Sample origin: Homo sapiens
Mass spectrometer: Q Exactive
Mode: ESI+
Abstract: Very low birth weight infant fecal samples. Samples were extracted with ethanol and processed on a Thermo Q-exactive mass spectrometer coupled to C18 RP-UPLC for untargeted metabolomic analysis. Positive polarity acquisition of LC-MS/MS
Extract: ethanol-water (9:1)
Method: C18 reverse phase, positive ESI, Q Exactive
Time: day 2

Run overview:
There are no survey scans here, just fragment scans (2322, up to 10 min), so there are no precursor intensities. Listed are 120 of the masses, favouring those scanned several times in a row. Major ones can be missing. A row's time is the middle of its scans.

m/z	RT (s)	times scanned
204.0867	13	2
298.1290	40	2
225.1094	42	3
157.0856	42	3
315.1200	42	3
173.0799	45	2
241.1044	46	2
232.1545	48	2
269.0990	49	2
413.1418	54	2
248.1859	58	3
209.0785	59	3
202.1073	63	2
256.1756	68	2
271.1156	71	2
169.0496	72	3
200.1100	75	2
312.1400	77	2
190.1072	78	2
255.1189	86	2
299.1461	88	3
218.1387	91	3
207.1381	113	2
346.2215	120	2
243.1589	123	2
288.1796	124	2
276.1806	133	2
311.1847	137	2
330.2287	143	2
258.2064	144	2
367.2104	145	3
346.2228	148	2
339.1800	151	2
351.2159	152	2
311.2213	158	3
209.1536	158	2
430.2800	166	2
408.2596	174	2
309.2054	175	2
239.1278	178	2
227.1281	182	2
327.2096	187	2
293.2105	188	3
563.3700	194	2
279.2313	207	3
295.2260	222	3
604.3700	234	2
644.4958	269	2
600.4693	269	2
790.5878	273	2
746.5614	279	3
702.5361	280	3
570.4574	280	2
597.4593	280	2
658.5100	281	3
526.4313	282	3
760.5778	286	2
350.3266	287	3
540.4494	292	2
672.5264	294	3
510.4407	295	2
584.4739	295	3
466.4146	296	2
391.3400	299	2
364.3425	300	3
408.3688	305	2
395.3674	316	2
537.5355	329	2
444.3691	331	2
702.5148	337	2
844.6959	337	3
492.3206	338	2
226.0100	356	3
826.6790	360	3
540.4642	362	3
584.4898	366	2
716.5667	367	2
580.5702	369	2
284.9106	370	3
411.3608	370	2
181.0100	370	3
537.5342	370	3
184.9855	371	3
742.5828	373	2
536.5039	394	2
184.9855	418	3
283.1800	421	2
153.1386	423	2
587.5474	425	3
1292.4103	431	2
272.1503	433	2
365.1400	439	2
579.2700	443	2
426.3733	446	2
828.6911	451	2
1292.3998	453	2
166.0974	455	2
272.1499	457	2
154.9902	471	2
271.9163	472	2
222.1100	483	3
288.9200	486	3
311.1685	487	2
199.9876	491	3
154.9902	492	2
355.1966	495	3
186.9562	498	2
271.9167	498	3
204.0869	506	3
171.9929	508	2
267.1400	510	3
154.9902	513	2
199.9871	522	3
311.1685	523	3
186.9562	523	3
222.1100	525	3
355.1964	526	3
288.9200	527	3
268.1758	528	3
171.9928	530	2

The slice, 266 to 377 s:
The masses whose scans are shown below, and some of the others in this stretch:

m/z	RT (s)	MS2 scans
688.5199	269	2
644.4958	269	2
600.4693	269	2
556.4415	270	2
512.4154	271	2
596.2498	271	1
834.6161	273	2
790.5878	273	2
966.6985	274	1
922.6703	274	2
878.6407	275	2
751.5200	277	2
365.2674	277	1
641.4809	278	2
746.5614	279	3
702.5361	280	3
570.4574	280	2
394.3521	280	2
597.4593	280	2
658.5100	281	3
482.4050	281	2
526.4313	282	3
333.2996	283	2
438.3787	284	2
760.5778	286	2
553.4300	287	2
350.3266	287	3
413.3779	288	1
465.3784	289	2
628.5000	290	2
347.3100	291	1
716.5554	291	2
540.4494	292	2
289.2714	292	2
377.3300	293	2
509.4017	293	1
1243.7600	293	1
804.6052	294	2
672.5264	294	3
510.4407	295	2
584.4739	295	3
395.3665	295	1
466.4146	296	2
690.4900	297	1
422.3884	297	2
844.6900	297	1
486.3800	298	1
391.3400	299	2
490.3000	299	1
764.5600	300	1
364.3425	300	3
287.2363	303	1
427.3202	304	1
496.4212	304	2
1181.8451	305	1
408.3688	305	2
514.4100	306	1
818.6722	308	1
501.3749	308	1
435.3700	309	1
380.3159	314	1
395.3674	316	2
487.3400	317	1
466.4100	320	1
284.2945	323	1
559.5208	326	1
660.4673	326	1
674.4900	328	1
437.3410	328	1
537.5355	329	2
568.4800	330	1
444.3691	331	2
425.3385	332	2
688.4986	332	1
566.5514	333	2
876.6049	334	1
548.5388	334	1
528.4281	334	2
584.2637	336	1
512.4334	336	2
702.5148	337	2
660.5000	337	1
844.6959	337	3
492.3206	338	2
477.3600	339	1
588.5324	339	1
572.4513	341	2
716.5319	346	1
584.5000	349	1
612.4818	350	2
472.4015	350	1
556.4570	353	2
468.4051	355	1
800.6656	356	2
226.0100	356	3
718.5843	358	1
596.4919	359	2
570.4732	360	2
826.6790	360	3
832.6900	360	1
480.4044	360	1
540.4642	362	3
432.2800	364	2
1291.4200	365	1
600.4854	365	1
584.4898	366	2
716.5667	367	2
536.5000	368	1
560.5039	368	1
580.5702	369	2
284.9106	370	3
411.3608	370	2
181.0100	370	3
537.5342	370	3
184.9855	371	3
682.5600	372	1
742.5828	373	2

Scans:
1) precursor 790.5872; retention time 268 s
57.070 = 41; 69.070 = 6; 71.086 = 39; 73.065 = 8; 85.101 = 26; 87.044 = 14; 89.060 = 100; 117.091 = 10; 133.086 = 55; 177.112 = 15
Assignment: C39H84NO14+; most likely C39H80O14 as [M+NH4]+. No structure assigned. Confidence 0.90.
Possible structures for C39H80O14 [M+NH4]+ (probability): CCCCCCCCCCCCCOCCOCCOCCOCCOCCOCCOCCOCCOCCOCCOCCOCCOCCO 0.26; CC(C)CCCCCCCCCCOCCOCCOCCOCCOCCOCCOCCOCCOCCOCCOCCOCCOCCO 0.05; something else 0.69
Peak assignments: 177.112 = C8H17O4+; 133.086 = C6H13O3+; 117.091 = C6H13O2+; 89.060 = C4H9O2+; 87.044 = C4H7O2+; 85.101 = C6H13+; 73.065 = C4H9O+; 71.086 = C5H11+; 69.070 = C5H9+; 57.070 = C4H9+

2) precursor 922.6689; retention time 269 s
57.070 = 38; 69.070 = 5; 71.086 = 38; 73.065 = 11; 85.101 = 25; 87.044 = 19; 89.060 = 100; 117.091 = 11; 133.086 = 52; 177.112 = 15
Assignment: Tentatively CCCCCCCCCCCCCOCCOCCOCCOCCOCCOCCOCCOCCOCCOCCOCCOCCOCCOCCOCCOCCO or a related isomer (C45H92O17, [M+NH4]+). Confidence 0.51.
Possible structures for C45H92O17 [M+NH4]+ (probability): CCCCCCCCCCCCCOCCOCCOCCOCCOCCOCCOCCOCCOCCOCCOCCOCCOCCOCCOCCOCCO 0.33; CC(C)CCCCCCCCCCOCCOCCOCCOCCOCCOCCOCCOCCOCCOCCOCCOCCOCCOCCOCCOCCO 0.09; something else 0.58
Peak assignments: 177.112 = C8H17O4+; 133.086 = C6H13O3+; 117.091 = C6H13O2+; 89.060 = C4H9O2+; 87.044 = C4H7O2+; 85.101 = C6H13+; 73.065 = C4H9O+; 71.086 = C5H11+; 69.070 = C5H9+; 57.070 = C4H9+

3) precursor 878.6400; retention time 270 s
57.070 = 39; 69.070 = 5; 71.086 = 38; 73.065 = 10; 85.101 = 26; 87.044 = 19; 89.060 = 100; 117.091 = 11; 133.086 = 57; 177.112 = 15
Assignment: Tentatively CCCCCCCCCCCCCOCCOCCOCCOCCOCCOCCOCCOCCOCCOCCOCCOCCOCCOCCOCCO or a related isomer (C43H88O16, [M+NH4]+). Confidence 0.51.
Possible structures for C43H88O16 [M+NH4]+ (probability): CCCCCCCCCCCCCOCCOCCOCCOCCOCCOCCOCCOCCOCCOCCOCCOCCOCCOCCOCCO 0.28; CC(C)CCCCCCCCCCOCCOCCOCCOCCOCCOCCOCCOCCOCCOCCOCCOCCOCCOCCOCCO 0.07; something else 0.65
Peak assignments: 177.112 = C8H17O4+; 133.086 = C6H13O3+; 117.091 = C6H13O2+; 89.060 = C4H9O2+; 87.044 = C4H7O2+; 85.101 = C6H13+; 73.065 = C4H9O+; 71.086 = C5H11+; 69.070 = C5H9+; 57.070 = C4H9+

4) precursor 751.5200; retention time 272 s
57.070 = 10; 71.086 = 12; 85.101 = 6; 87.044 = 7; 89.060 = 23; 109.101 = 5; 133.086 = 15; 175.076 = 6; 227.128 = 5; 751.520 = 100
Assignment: By mass alone: 109.101 C8H13+, 89.060 C4H9O2+, 87.044 C4H7O2+, 85.101 C6H13+, 71.086 C5H11+, 57.070 C4H9+. Possible markers: 89.060 (polyethylene glycol unit). Candidate ion formulas, none certain: C39H75O13+, score 0.11. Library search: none.

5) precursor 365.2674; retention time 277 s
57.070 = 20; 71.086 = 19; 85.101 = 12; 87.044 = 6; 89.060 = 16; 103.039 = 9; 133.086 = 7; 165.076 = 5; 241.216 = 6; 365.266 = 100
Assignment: By mass alone: 103.039 C4H7O3+, 89.060 C4H9O2+, 87.044 C4H7O2+, 85.101 C6H13+, 71.086 C5H11+, 57.070 C4H9+. Possible markers: 89.060 (polyethylene glycol unit). No confident formula. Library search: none.

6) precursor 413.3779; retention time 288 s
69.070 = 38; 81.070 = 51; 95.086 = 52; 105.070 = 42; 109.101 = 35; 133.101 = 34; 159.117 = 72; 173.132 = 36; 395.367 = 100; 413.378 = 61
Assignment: The ion is C29H49O+. Confidence 1.00.
Peak assignments: 413.378 = C29H49O+ precursor; 395.367 = C29H47+; 173.132 = C13H17+; 159.117 = C12H15+; 133.101 = C10H13+; 109.101 = C8H13+; 105.070 = C8H9+; 95.086 = C7H11+; 81.070 = C6H9+; 69.070 = C5H9+

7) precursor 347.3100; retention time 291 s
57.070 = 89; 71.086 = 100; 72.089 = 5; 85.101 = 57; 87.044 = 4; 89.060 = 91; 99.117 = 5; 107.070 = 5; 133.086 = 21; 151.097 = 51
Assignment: By mass alone: 107.070 C4H11O3+, 89.060 C4H9O2+, 85.101 C6H13+, 71.086 C5H11+, 57.070 C4H9+. Possible markers: 89.060 (polyethylene glycol unit). No confident formula. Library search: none.

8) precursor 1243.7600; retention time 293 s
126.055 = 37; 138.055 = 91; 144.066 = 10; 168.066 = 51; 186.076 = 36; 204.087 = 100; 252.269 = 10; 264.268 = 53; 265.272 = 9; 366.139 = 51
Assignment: Tentatively iGb4Cer t18:0/16:1, CCCCCCC=CCCCCCCCC(=O)NC(COC1OC(CO)C(OC2OC(CO)C(O)C(OC3OC(CO)C(O)C(OC4OC(CO)C(O)C(O)C4NC(C)=O)C3O)C2O)C(O)C1O)C(O)C(O)CCCCCCCCCCCCCC or a related isomer (C60H110N2O24, [M+H]+). Confidence 0.52.
Peak assignments: 366.139 = C14H24NO10+; 264.268 = C18H34N+; 252.269 = C17H34N+; 204.087 = C8H14NO5+; 186.076 = C8H12NO4+; 168.066 = C8H10NO3+; 144.066 = C6H10NO3+; 138.055 = C7H8NO2+; 126.055 = C6H8NO2+

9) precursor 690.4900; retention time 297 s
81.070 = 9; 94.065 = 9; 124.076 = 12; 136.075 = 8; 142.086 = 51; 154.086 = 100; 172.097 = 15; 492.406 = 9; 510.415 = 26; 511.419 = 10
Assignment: By mass alone: 94.065 C6H8N+, 81.070 C6H9+. Candidate ion formulas, none certain: C40H68NO8+, score 0.20. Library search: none.

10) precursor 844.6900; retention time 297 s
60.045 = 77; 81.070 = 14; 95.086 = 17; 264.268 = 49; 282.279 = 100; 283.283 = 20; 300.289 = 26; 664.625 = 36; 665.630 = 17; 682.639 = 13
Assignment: C48H94NO10+; most likely C48H93NO10 as [M+H]+. No structure assigned. Confidence 0.97.
Peak assignments: 682.639 = C42H84NO5+; 664.625 = C42H82NO4+; 300.289 = C18H38NO2+; 282.279 = C18H36NO+; 264.268 = C18H34N+; 95.086 = C7H11+; 81.070 = C6H9+; 60.045 = C2H6NO+

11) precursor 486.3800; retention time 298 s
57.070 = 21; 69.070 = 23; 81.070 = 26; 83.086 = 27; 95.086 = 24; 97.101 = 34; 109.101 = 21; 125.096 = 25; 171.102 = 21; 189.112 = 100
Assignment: C27H52NO6+; most likely C27H48O6 as [M+NH4]+. No structure assigned. Confidence 0.93.
Peak assignments: 189.112 = C9H17O4+; 171.102 = C9H15O3+; 125.096 = C8H13O+; 109.101 = C8H13+; 97.101 = C7H13+; 95.086 = C7H11+; 83.086 = C6H11+; 81.070 = C6H9+; 69.070 = C5H9+; 57.070 = C4H9+

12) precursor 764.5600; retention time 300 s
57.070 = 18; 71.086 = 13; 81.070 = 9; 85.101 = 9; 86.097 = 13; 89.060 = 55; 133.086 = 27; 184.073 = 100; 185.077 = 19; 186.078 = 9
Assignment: Level 3: PC O-36:6 | C44H78NO7P | [M+H]+. Sum composition; the individual chains are not resolved.
Peak assignments: 184.073 = C5H15NO4P+; 86.097 = C5H12N+; 85.101 = C6H13+; 81.070 = C6H9+; 71.086 = C5H11+; 57.070 = C4H9+

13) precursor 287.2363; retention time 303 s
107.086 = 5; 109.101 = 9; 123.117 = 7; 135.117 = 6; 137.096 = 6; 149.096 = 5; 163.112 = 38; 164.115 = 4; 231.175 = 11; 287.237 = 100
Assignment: C20H31O+; most likely C20H30O as [M+H]+. No structure assigned. Confidence 0.95.
Peak assignments: 287.237 = C20H31O+ precursor; 231.175 = C16H23O+; 163.112 = C11H15O+; 149.096 = C10H13O+; 137.096 = C9H13O+; 135.117 = C10H15+; 123.117 = C9H15+; 109.101 = C8H13+; 107.086 = C8H11+

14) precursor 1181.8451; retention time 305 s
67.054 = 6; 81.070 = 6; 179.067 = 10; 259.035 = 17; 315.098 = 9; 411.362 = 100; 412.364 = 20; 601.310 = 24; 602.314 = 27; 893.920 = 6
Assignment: C70H117O14+; most likely C35H58O7 as [2M+H]+. No structure assigned. Another ion of the same compound would help confirm this. Confidence 0.71.
Peak assignments: 411.362 = C29H47O+; 81.070 = C6H9+; 67.054 = C5H7+

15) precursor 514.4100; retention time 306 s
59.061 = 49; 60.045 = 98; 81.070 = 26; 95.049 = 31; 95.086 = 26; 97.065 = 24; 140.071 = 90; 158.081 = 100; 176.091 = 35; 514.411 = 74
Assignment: Ion formula probably C29H56NO6+. A better scan would help confirm this. Confidence 0.86.
Peak assignments: 514.411 = C29H56NO6+ precursor; 176.091 = C7H14NO4+; 158.081 = C7H12NO3+; 140.071 = C7H10NO2+; 97.065 = C6H9O+; 95.086 = C7H11+; 95.049 = C6H7O+; 81.070 = C6H9+; 60.045 = C2H6NO+

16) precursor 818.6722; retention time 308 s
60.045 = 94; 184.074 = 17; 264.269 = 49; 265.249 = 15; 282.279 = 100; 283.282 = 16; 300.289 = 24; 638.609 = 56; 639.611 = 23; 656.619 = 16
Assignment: C46H92NO10+; most likely C46H91NO10 as [M+H]+. No structure assigned. Confidence 0.99. Class: Sphingolipids.
Peak assignments: 656.619 = C40H82NO5+; 638.609 = C40H80NO4+; 300.289 = C18H38NO2+; 282.279 = C18H36NO+; 264.269 = C18H34N+; 60.045 = C2H6NO+

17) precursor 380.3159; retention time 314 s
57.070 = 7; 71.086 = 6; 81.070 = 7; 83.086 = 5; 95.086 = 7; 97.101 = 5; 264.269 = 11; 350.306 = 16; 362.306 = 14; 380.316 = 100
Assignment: The ion is C23H42NO3+. Confidence 0.99.
Peak assignments: 380.316 = C23H42NO3+ precursor; 362.306 = C23H40NO2+; 350.306 = C22H40NO2+; 264.269 = C18H34N+; 97.101 = C7H13+; 95.086 = C7H11+; 83.086 = C6H11+; 81.070 = C6H9+; 71.086 = C5H11+; 57.070 = C4H9+

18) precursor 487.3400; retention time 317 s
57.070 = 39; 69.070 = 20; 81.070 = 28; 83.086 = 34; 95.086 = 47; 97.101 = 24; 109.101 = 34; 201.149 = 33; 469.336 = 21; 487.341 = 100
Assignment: C25H52KO6+; most likely C25H52O6 as [M+K]+. No structure assigned. Another ion of the same compound would help confirm this. Confidence 0.78.
Peak assignments: 487.341 = C25H52KO6+ precursor; 201.149 = C11H21O3+; 109.101 = C8H13+; 97.101 = C7H13+; 95.086 = C7H11+; 83.086 = C6H11+; 81.070 = C6H9+; 69.070 = C5H9+; 57.070 = C4H9+

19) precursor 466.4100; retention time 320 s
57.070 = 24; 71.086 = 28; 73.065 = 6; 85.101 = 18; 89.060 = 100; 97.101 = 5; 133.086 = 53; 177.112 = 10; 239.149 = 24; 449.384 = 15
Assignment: Appears at about the same time as scan 18, and together they fit one molecule, C25H52O6, as [M+K]+ there and [M+NH4]+ here. Tentatively CCCCCCCCCCCCCCCOCCOCCOCCOCCOCCO or a related isomer (C25H52O6, [M+NH4]+). Confidence 0.55. Class: Organooxygen compounds.
Peak assignments: 449.384 = C25H53O6+; 239.149 = C10H23O6+; 97.101 = C7H13+; 85.101 = C6H13+; 73.065 = C4H9O+; 71.086 = C5H11+; 57.070 = C4H9+

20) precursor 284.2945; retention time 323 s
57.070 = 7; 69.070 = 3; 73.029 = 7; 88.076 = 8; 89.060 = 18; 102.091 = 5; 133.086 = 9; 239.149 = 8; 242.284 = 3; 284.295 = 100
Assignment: Ion formula probably C18H38NO+.

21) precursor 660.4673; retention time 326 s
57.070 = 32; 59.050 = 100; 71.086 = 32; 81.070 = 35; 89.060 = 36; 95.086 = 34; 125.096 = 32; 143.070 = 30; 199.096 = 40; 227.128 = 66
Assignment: Ion formula probably C35H66NO10+.
Peak assignments: 227.128 = C12H19O4+; 199.096 = C10H15O4+; 143.070 = C7H11O3+; 125.096 = C8H13O+; 95.086 = C7H11+; 81.070 = C6H9+; 71.086 = C5H11+; 59.050 = C3H7O+; 57.070 = C4H9+

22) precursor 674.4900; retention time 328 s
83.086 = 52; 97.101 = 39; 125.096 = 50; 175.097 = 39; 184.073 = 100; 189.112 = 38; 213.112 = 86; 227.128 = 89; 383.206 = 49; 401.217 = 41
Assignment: By mass alone: 97.101 C7H13+, 83.086 C6H11+. No confident formula. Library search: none.

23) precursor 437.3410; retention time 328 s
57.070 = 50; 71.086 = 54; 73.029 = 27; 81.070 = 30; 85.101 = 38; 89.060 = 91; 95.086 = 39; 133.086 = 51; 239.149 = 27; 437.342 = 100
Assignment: The ion is C30H45O2+. Another ion of the same compound would help confirm this. Confidence 0.95.
Peak assignments: 437.342 = C30H45O2+ precursor; 95.086 = C7H11+; 85.101 = C6H13+; 81.070 = C6H9+; 73.029 = C3H5O2+; 71.086 = C5H11+; 57.070 = C4H9+

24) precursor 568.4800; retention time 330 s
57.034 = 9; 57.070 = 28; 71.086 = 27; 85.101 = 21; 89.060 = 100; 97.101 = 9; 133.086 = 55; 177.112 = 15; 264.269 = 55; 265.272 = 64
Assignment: The ion is C30H66NO8+. Confidence 0.97.
Peak assignments: 264.269 = C18H34N+; 97.101 = C7H13+; 85.101 = C6H13+; 71.086 = C5H11+; 57.070 = C4H9+; 57.034 = C3H5O+

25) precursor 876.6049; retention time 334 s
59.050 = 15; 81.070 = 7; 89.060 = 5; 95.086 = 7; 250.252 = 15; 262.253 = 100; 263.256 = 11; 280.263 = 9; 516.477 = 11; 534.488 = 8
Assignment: A weak lead: Hex2Cer 34:2;O3, C46H85NO14, [M+H]+. Confidence 0.79.
Peak assignments: 534.488 = C34H64NO3+; 516.477 = C34H62NO2+; 280.263 = C18H34NO+; 262.253 = C18H32N+; 250.252 = C17H32N+; 95.086 = C7H11+; 89.060 = C4H9O2+; 81.070 = C6H9+; 59.050 = C3H7O+

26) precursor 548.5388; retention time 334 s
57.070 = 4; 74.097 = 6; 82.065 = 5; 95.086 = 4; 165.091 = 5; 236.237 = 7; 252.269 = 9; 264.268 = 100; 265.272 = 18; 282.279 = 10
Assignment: The fragments point to ceramide: Cer 18:1;O2/18:0, C36H71NO3, [M+H-H2O]+.
Peak assignments: 282.279 = C18H36NO+; 264.268 = C18H34N+; 252.269 = C17H34N+; 236.237 = C16H30N+; 165.091 = C10H13O2+; 82.065 = C5H8N+; 74.097 = C4H12N+

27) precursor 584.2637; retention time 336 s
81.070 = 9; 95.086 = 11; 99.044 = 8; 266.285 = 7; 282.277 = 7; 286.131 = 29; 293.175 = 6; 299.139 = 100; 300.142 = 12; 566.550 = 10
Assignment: By mass alone: 95.086 C7H11+, 81.070 C6H9+. No confident formula. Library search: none.

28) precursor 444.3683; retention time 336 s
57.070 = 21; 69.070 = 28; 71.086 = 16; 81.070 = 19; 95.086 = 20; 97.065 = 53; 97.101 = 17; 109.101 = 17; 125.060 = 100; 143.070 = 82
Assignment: C25H50NO5+; most likely C25H46O5 as [M+NH4]+. No structure assigned. Confidence 0.97.
Peak assignments: 143.070 = C7H11O3+; 125.060 = C7H9O2+; 109.101 = C8H13+; 97.101 = C7H13+; 97.065 = C6H9O+; 95.086 = C7H11+; 81.070 = C6H9+; 71.086 = C5H11+; 69.070 = C5H9+; 57.070 = C4H9+

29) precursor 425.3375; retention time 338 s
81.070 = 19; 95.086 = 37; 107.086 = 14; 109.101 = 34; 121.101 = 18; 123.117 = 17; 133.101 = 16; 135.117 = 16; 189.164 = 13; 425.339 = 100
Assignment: The ion is C29H45O2+. Confidence 1.00.
Peak assignments: 425.339 = C29H45O2+ precursor; 189.164 = C14H21+; 135.117 = C10H15+; 133.101 = C10H13+; 123.117 = C9H15+; 121.101 = C9H13+; 109.101 = C8H13+; 107.086 = C8H11+; 95.086 = C7H11+; 81.070 = C6H9+

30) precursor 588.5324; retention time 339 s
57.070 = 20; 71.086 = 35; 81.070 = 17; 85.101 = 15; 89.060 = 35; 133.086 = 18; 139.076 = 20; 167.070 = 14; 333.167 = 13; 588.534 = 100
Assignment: Ion formula probably C36H71NNaO3+. Confidence 0.63.
Peak assignments: 588.534 = C36H71NNaO3+ precursor; 139.076 = C8H11O2+; 85.101 = C6H13+; 81.070 = C6H9+; 71.086 = C5H11+; 57.070 = C4H9+

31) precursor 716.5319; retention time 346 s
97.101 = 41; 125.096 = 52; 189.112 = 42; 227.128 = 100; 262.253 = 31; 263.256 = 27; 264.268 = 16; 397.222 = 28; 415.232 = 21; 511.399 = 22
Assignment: The ion is C39H74NO10+. Confidence 0.99.
Peak assignments: 511.399 = C30H55O6+; 415.232 = C21H35O8+; 264.268 = C18H34N+; 262.253 = C18H32N+; 227.128 = C12H19O4+; 189.112 = C9H17O4+; 125.096 = C8H13O+; 97.101 = C7H13+

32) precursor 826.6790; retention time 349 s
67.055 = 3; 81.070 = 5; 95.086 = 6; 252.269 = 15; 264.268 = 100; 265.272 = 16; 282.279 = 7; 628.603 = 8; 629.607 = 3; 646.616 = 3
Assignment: C48H92NO9+; most likely C48H91NO9 as [M+H]+. No structure assigned. Confidence 0.98.
Peak assignments: 628.603 = C42H78NO2+; 282.279 = C18H36NO+; 264.268 = C18H34N+; 252.269 = C17H34N+; 95.086 = C7H11+; 81.070 = C6H9+

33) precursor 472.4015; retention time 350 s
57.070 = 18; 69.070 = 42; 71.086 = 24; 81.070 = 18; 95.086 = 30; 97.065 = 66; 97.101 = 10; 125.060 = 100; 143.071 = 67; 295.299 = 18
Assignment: C27H54NO5+; most likely C27H50O5 as [M+NH4]+. No structure assigned. Confidence 0.97.
Peak assignments: 295.299 = C20H39O+; 143.071 = C7H11O3+; 125.060 = C7H9O2+; 97.101 = C7H13+; 97.065 = C6H9O+; 95.086 = C7H11+; 81.070 = C6H9+; 71.086 = C5H11+; 69.070 = C5H9+; 57.070 = C4H9+

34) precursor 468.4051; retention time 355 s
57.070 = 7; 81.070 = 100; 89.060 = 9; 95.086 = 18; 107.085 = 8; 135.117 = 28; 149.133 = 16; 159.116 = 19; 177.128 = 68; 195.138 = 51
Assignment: C28H54NO4+; most likely C28H50O4 as [M+NH4]+. No structure assigned. Confidence 0.92.
Peak assignments: 195.138 = C12H19O2+; 177.128 = C12H17O+; 159.116 = C12H15+; 149.133 = C11H17+; 135.117 = C10H15+; 107.085 = C8H11+; 95.086 = C7H11+; 81.070 = C6H9+; 57.070 = C4H9+

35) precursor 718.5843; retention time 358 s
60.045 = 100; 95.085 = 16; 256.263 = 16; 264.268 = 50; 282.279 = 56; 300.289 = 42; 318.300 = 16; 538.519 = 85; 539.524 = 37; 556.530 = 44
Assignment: C40H80NO9+; most likely C40H79NO9 as [M+H]+. No structure assigned. Confidence 0.98. Class: Fatty Acyls.
Peak assignments: 556.530 = C34H70NO4+; 538.519 = C34H68NO3+; 318.300 = C18H40NO3+; 300.289 = C18H38NO2+; 282.279 = C18H36NO+; 264.268 = C18H34N+; 256.263 = C16H34NO+; 95.085 = C7H11+; 60.045 = C2H6NO+

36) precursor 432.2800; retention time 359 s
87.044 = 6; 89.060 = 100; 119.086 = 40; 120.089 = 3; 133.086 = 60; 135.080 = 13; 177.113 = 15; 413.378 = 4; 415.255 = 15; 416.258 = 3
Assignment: Best structure, with high confidence: Nonaethylene glycol, OCCOCCOCCOCCOCCOCCOCCOCCOCCO (C18H38O10, [M+NH4]+). Confidence 0.90.
Possible structures for C18H38O10 [M+NH4]+ (probability): Nonaethylene glycol, OCCOCCOCCOCCOCCOCCOCCOCCOCCO 0.90; something else 0.10
Peak assignments: 415.255 = C18H39O10+; 177.113 = C8H17O4+; 135.080 = C9H11O+; 133.086 = C6H13O3+; 119.086 = C9H11+; 89.060 = C4H9O2+; 87.044 = C4H7O2+

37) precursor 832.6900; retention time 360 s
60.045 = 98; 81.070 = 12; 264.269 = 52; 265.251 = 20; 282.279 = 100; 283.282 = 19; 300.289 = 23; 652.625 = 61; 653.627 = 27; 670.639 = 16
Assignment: C47H94NO10+; most likely C47H93NO10 as [M+H]+. No structure assigned. Confidence 0.98.
Peak assignments: 670.639 = C41H84NO5+; 652.625 = C41H82NO4+; 300.289 = C18H38NO2+; 282.279 = C18H36NO+; 264.269 = C18H34N+; 81.070 = C6H9+; 60.045 = C2H6NO+

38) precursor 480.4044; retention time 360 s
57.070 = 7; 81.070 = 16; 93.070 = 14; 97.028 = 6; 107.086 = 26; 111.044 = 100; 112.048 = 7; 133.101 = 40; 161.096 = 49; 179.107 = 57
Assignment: C29H54NO4+; most likely C29H50O4 as [M+NH4]+. No structure assigned. Confidence 0.97.
Peak assignments: 179.107 = C11H15O2+; 161.096 = C11H13O+; 133.101 = C10H13+; 111.044 = C6H7O2+; 107.086 = C8H11+; 97.028 = C5H5O2+; 93.070 = C7H9+; 81.070 = C6H9+; 57.070 = C4H9+

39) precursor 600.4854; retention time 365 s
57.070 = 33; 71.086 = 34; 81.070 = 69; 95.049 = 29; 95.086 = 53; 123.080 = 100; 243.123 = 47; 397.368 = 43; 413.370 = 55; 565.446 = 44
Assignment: C34H66NO7+; most likely C34H62O7 as [M+NH4]+. No structure assigned. Confidence 0.91.
Peak assignments: 565.446 = C34H61O6+; 397.368 = C25H49O3+; 243.123 = C12H19O5+; 123.080 = C8H11O+; 95.086 = C7H11+; 95.049 = C6H7O+; 81.070 = C6H9+; 71.086 = C5H11+; 57.070 = C4H9+

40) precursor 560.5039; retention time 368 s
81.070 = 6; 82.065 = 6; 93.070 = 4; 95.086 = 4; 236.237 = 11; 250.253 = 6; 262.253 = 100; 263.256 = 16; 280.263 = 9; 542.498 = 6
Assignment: C36H66NO3+; most likely C36H65NO3 as [M+H]+. No structure assigned. Confidence 0.94.
Peak assignments: 280.263 = C18H34NO+; 262.253 = C18H32N+; 250.253 = C17H32N+; 236.237 = C16H30N+; 95.086 = C7H11+; 93.070 = C7H9+; 82.065 = C5H8N+; 81.070 = C6H9+

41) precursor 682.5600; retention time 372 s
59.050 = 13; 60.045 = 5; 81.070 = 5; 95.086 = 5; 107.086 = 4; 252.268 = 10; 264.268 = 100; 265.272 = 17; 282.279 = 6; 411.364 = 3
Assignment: Candidate ion formulas, none certain: C40H76NO7+, score 0.51. The first would be C40H75NO7 as [M+H]+. Under C40H76NO7+: fragment formulas: 282.279 C18H36NO+, 264.268 C18H34N+, 252.268 C17H34N+, 107.086 C8H11+, 95.086 C7H11+, 81.070 C6H9+, 60.045 C2H6NO+, 59.050 C3H7O+. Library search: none.

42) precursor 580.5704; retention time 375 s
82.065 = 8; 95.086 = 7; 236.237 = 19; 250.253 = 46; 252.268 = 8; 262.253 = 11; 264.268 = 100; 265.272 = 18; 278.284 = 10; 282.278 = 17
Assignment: C37H74NO3+; most likely C37H73NO3 as [M+H]+. No structure assigned. Confidence 0.98.
Peak assignments: 282.278 = C18H36NO+; 278.284 = C19H36N+; 264.268 = C18H34N+; 262.253 = C18H32N+; 252.268 = C17H34N+; 250.253 = C17H32N+; 236.237 = C16H30N+; 95.086 = C7H11+; 82.065 = C5H8N+

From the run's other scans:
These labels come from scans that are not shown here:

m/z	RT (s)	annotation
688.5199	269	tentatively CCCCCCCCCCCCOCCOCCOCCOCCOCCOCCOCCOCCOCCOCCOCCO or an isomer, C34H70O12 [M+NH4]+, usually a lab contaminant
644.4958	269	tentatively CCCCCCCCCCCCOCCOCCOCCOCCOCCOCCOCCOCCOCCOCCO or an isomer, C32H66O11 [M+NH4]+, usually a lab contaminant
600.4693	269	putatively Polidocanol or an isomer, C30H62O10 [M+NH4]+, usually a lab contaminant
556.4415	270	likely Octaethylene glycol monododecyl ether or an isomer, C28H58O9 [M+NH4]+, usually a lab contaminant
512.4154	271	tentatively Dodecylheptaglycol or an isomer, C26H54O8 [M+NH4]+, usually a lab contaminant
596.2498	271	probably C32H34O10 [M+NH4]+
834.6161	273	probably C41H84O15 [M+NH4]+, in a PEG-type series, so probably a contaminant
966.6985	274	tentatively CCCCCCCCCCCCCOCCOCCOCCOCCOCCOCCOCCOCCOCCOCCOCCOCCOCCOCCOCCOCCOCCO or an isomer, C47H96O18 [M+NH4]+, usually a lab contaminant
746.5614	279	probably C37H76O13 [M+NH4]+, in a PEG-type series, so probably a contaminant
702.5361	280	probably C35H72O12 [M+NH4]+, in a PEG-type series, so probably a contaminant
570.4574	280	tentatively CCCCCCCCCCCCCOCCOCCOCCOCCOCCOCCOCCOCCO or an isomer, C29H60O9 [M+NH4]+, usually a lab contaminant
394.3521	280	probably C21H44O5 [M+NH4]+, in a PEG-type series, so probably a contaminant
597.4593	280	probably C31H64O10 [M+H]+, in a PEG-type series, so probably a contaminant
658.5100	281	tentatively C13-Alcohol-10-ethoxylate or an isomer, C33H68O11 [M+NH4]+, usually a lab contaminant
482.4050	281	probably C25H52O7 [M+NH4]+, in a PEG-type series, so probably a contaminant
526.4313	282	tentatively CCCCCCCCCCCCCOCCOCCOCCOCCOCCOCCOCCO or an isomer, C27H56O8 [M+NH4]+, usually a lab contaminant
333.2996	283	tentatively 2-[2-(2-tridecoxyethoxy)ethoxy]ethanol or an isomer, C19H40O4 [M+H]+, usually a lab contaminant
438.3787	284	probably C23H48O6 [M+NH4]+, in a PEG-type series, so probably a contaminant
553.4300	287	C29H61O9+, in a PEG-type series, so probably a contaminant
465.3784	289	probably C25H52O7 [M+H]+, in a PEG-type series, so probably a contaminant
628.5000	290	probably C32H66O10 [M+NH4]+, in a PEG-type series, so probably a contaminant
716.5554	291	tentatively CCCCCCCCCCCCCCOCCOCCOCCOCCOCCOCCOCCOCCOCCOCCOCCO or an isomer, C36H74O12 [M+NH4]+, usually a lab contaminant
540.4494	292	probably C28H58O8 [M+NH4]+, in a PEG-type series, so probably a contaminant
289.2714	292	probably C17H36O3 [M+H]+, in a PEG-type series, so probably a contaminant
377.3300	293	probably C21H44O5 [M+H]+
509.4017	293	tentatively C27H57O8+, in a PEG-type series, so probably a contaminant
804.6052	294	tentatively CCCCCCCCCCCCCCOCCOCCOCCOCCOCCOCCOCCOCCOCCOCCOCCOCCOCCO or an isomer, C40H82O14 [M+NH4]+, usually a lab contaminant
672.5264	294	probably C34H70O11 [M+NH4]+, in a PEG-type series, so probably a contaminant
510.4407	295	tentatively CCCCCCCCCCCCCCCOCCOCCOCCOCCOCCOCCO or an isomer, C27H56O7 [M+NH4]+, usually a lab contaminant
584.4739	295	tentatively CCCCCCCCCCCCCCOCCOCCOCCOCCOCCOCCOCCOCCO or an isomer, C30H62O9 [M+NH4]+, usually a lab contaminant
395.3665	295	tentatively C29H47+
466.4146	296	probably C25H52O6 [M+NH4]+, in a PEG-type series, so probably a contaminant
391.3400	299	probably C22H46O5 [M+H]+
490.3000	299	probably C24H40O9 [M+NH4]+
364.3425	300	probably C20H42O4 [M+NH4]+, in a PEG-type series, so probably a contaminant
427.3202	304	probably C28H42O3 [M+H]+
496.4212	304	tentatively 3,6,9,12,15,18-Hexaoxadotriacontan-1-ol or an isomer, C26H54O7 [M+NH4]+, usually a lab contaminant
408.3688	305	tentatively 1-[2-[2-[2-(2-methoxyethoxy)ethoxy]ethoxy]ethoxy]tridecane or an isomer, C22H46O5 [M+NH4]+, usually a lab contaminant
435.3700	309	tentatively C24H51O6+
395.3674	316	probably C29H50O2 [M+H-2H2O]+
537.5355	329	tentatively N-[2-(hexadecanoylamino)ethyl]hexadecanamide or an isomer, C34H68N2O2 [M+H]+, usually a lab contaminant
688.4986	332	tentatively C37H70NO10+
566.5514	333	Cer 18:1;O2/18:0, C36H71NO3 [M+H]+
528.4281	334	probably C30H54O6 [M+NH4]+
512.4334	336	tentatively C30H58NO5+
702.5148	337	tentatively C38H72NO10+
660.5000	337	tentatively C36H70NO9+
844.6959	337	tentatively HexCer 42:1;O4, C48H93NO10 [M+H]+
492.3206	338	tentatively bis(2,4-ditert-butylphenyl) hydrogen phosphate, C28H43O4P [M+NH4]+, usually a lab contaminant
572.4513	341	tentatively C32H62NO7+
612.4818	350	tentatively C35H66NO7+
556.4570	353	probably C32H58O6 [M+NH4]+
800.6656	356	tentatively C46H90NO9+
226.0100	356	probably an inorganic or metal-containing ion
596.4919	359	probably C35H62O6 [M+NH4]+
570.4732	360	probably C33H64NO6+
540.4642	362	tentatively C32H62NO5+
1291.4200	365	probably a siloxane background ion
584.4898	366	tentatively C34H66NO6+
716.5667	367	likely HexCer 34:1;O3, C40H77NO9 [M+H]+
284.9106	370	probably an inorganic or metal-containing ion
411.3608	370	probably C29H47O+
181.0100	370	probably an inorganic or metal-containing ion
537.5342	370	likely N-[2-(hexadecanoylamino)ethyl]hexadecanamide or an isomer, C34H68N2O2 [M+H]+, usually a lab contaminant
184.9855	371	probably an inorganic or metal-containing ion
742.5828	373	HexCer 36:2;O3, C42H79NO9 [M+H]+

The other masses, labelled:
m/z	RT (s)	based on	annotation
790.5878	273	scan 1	probably C39H80O14 [M+NH4]+, in a PEG-type series, so probably a contaminant
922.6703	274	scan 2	tentatively CCCCCCCCCCCCCOCCOCCOCCOCCOCCOCCOCCOCCOCCOCCOCCOCCOCCOCCOCCOCCO or an isomer, C45H92O17 [M+NH4]+, usually a lab contaminant
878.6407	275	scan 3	tentatively CCCCCCCCCCCCCOCCOCCOCCOCCOCCOCCOCCOCCOCCOCCOCCOCCOCCOCCOCCO or an isomer, C43H88O16 [M+NH4]+, usually a lab contaminant
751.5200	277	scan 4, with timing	probably [M+Na]+ of the molecule that gives 746.5614 (C37H76O13), in a PEG-type series, so probably a contaminant
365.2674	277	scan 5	unassigned
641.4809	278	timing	probably [M+H]+ of the molecule that gives 658.5100 (tentatively C13-Alcohol-10-ethoxylate or an isomer), usually a lab contaminant
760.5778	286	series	probably an ethoxylated polymer, in a series 44.026 Da apart in neutral mass
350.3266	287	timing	probably [M+NH4]+ of the molecule that gives 333.2996 (tentatively 2-[2-(2-tridecoxyethoxy)ethoxy]ethanol or an isomer), usually a lab contaminant
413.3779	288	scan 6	C29H49O+
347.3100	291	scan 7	unassigned
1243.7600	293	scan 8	tentatively iGb4Cer t18:0/16:1 or an isomer, C60H110N2O24 [M+H]+
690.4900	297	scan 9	unassigned
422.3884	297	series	probably an ethoxylated polymer, in a series 44.026 Da apart in neutral mass
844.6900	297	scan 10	probably C48H93NO10 [M+H]+
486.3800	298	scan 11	probably C27H48O6 [M+NH4]+
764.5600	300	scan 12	PC O-36:6, C44H78NO7P [M+H]+
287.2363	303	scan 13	probably C20H30O [M+H]+
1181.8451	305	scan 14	probably C35H58O7 [2M+H]+
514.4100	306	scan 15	tentatively C29H56NO6+
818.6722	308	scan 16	probably C46H91NO10 [M+H]+
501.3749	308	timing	probably [M+Na]+ of the molecule that gives 496.4212 (tentatively 3,6,9,12,15,18-Hexaoxadotriacontan-1-ol or an isomer), usually a lab contaminant
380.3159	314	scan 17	C23H42NO3+
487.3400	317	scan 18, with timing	probably [M+K]+ of the molecule that gives 466.4100 (tentatively CCCCCCCCCCCCCCCOCCOCCOCCOCCOCCO or an isomer), usually a lab contaminant
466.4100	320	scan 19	tentatively CCCCCCCCCCCCCCCOCCOCCOCCOCCOCCO or an isomer, C25H52O6 [M+NH4]+, usually a lab contaminant
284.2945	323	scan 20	tentatively C18H38NO+
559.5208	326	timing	probably [M+Na]+ of the molecule that gives 537.5355 (tentatively N-[2-(hexadecanoylamino)ethyl]hexadecanamide or an isomer), usually a lab contaminant
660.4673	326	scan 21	tentatively C35H66NO10+
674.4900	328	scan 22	unassigned
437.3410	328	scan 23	probably C30H45O2+
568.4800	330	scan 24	C30H66NO8+
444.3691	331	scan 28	probably C25H46O5 [M+NH4]+
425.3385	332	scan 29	C29H45O2+
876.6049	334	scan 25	tentatively Hex2Cer 34:2;O3, C46H85NO14 [M+H]+
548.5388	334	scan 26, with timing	probably [M+H-H2O]+ of the molecule that gives 566.5514 (Cer 18:1;O2/18:0)
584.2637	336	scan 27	unassigned
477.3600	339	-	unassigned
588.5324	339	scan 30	tentatively C36H71NNaO3+
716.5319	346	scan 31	C39H74NO10+
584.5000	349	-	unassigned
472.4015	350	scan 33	probably C27H50O5 [M+NH4]+
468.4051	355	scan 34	probably C28H50O4 [M+NH4]+
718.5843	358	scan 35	probably C40H79NO9 [M+H]+
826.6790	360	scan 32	probably C48H91NO9 [M+H]+
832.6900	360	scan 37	probably C47H93NO10 [M+H]+
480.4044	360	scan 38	probably C29H50O4 [M+NH4]+
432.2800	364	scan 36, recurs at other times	Nonaethylene glycol, C18H38O10 [M+NH4]+, usually a lab contaminant (perhaps background, or a peak's tail)
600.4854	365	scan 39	probably C34H62O7 [M+NH4]+
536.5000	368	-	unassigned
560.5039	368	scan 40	probably C36H65NO3 [M+H]+
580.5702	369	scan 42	probably C37H73NO3 [M+H]+
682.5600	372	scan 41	unassigned

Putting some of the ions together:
- At 279 s, 2 masses probably come from one molecule, C37H76O13, in a PEG-type series, so probably a contaminant: 746.5614 [M+NH4]+ and 751.5200 [M+Na]+.
- At 281 s, 2 masses probably come from one molecule, tentatively C13-Alcohol-10-ethoxylate or an isomer (C33H68O11), usually a lab contaminant: 658.5100 [M+NH4]+ and 641.4809 [M+H]+.
- At 283 s, 2 masses probably come from one molecule, tentatively 2-[2-(2-tridecoxyethoxy)ethoxy]ethanol or an isomer (C19H40O4), usually a lab contaminant: 333.2996 [M+H]+ and 350.3266 [M+NH4]+.
- At 304 s, 2 masses probably come from one molecule, tentatively 3,6,9,12,15,18-Hexaoxadotriacontan-1-ol or an isomer (C26H54O7), usually a lab contaminant: 496.4212 [M+NH4]+ and 501.3749 [M+Na]+.
- At 320 s, 2 masses probably come from one molecule, tentatively CCCCCCCCCCCCCCCOCCOCCOCCOCCOCCO or an isomer (C25H52O6), usually a lab contaminant: 466.4100 [M+NH4]+ and 487.3400 [M+K]+.
- At 329 s, 2 masses probably come from one molecule, tentatively N-[2-(hexadecanoylamino)ethyl]hexadecanamide or an isomer (C34H68N2O2), usually a lab contaminant: 537.5355 [M+H]+ and 559.5208 [M+Na]+.
- At 333 s, 2 masses probably come from one molecule, Cer 18:1;O2/18:0 (C36H71NO3): 566.5514 [M+H]+ and 548.5388 [M+H-H2O]+.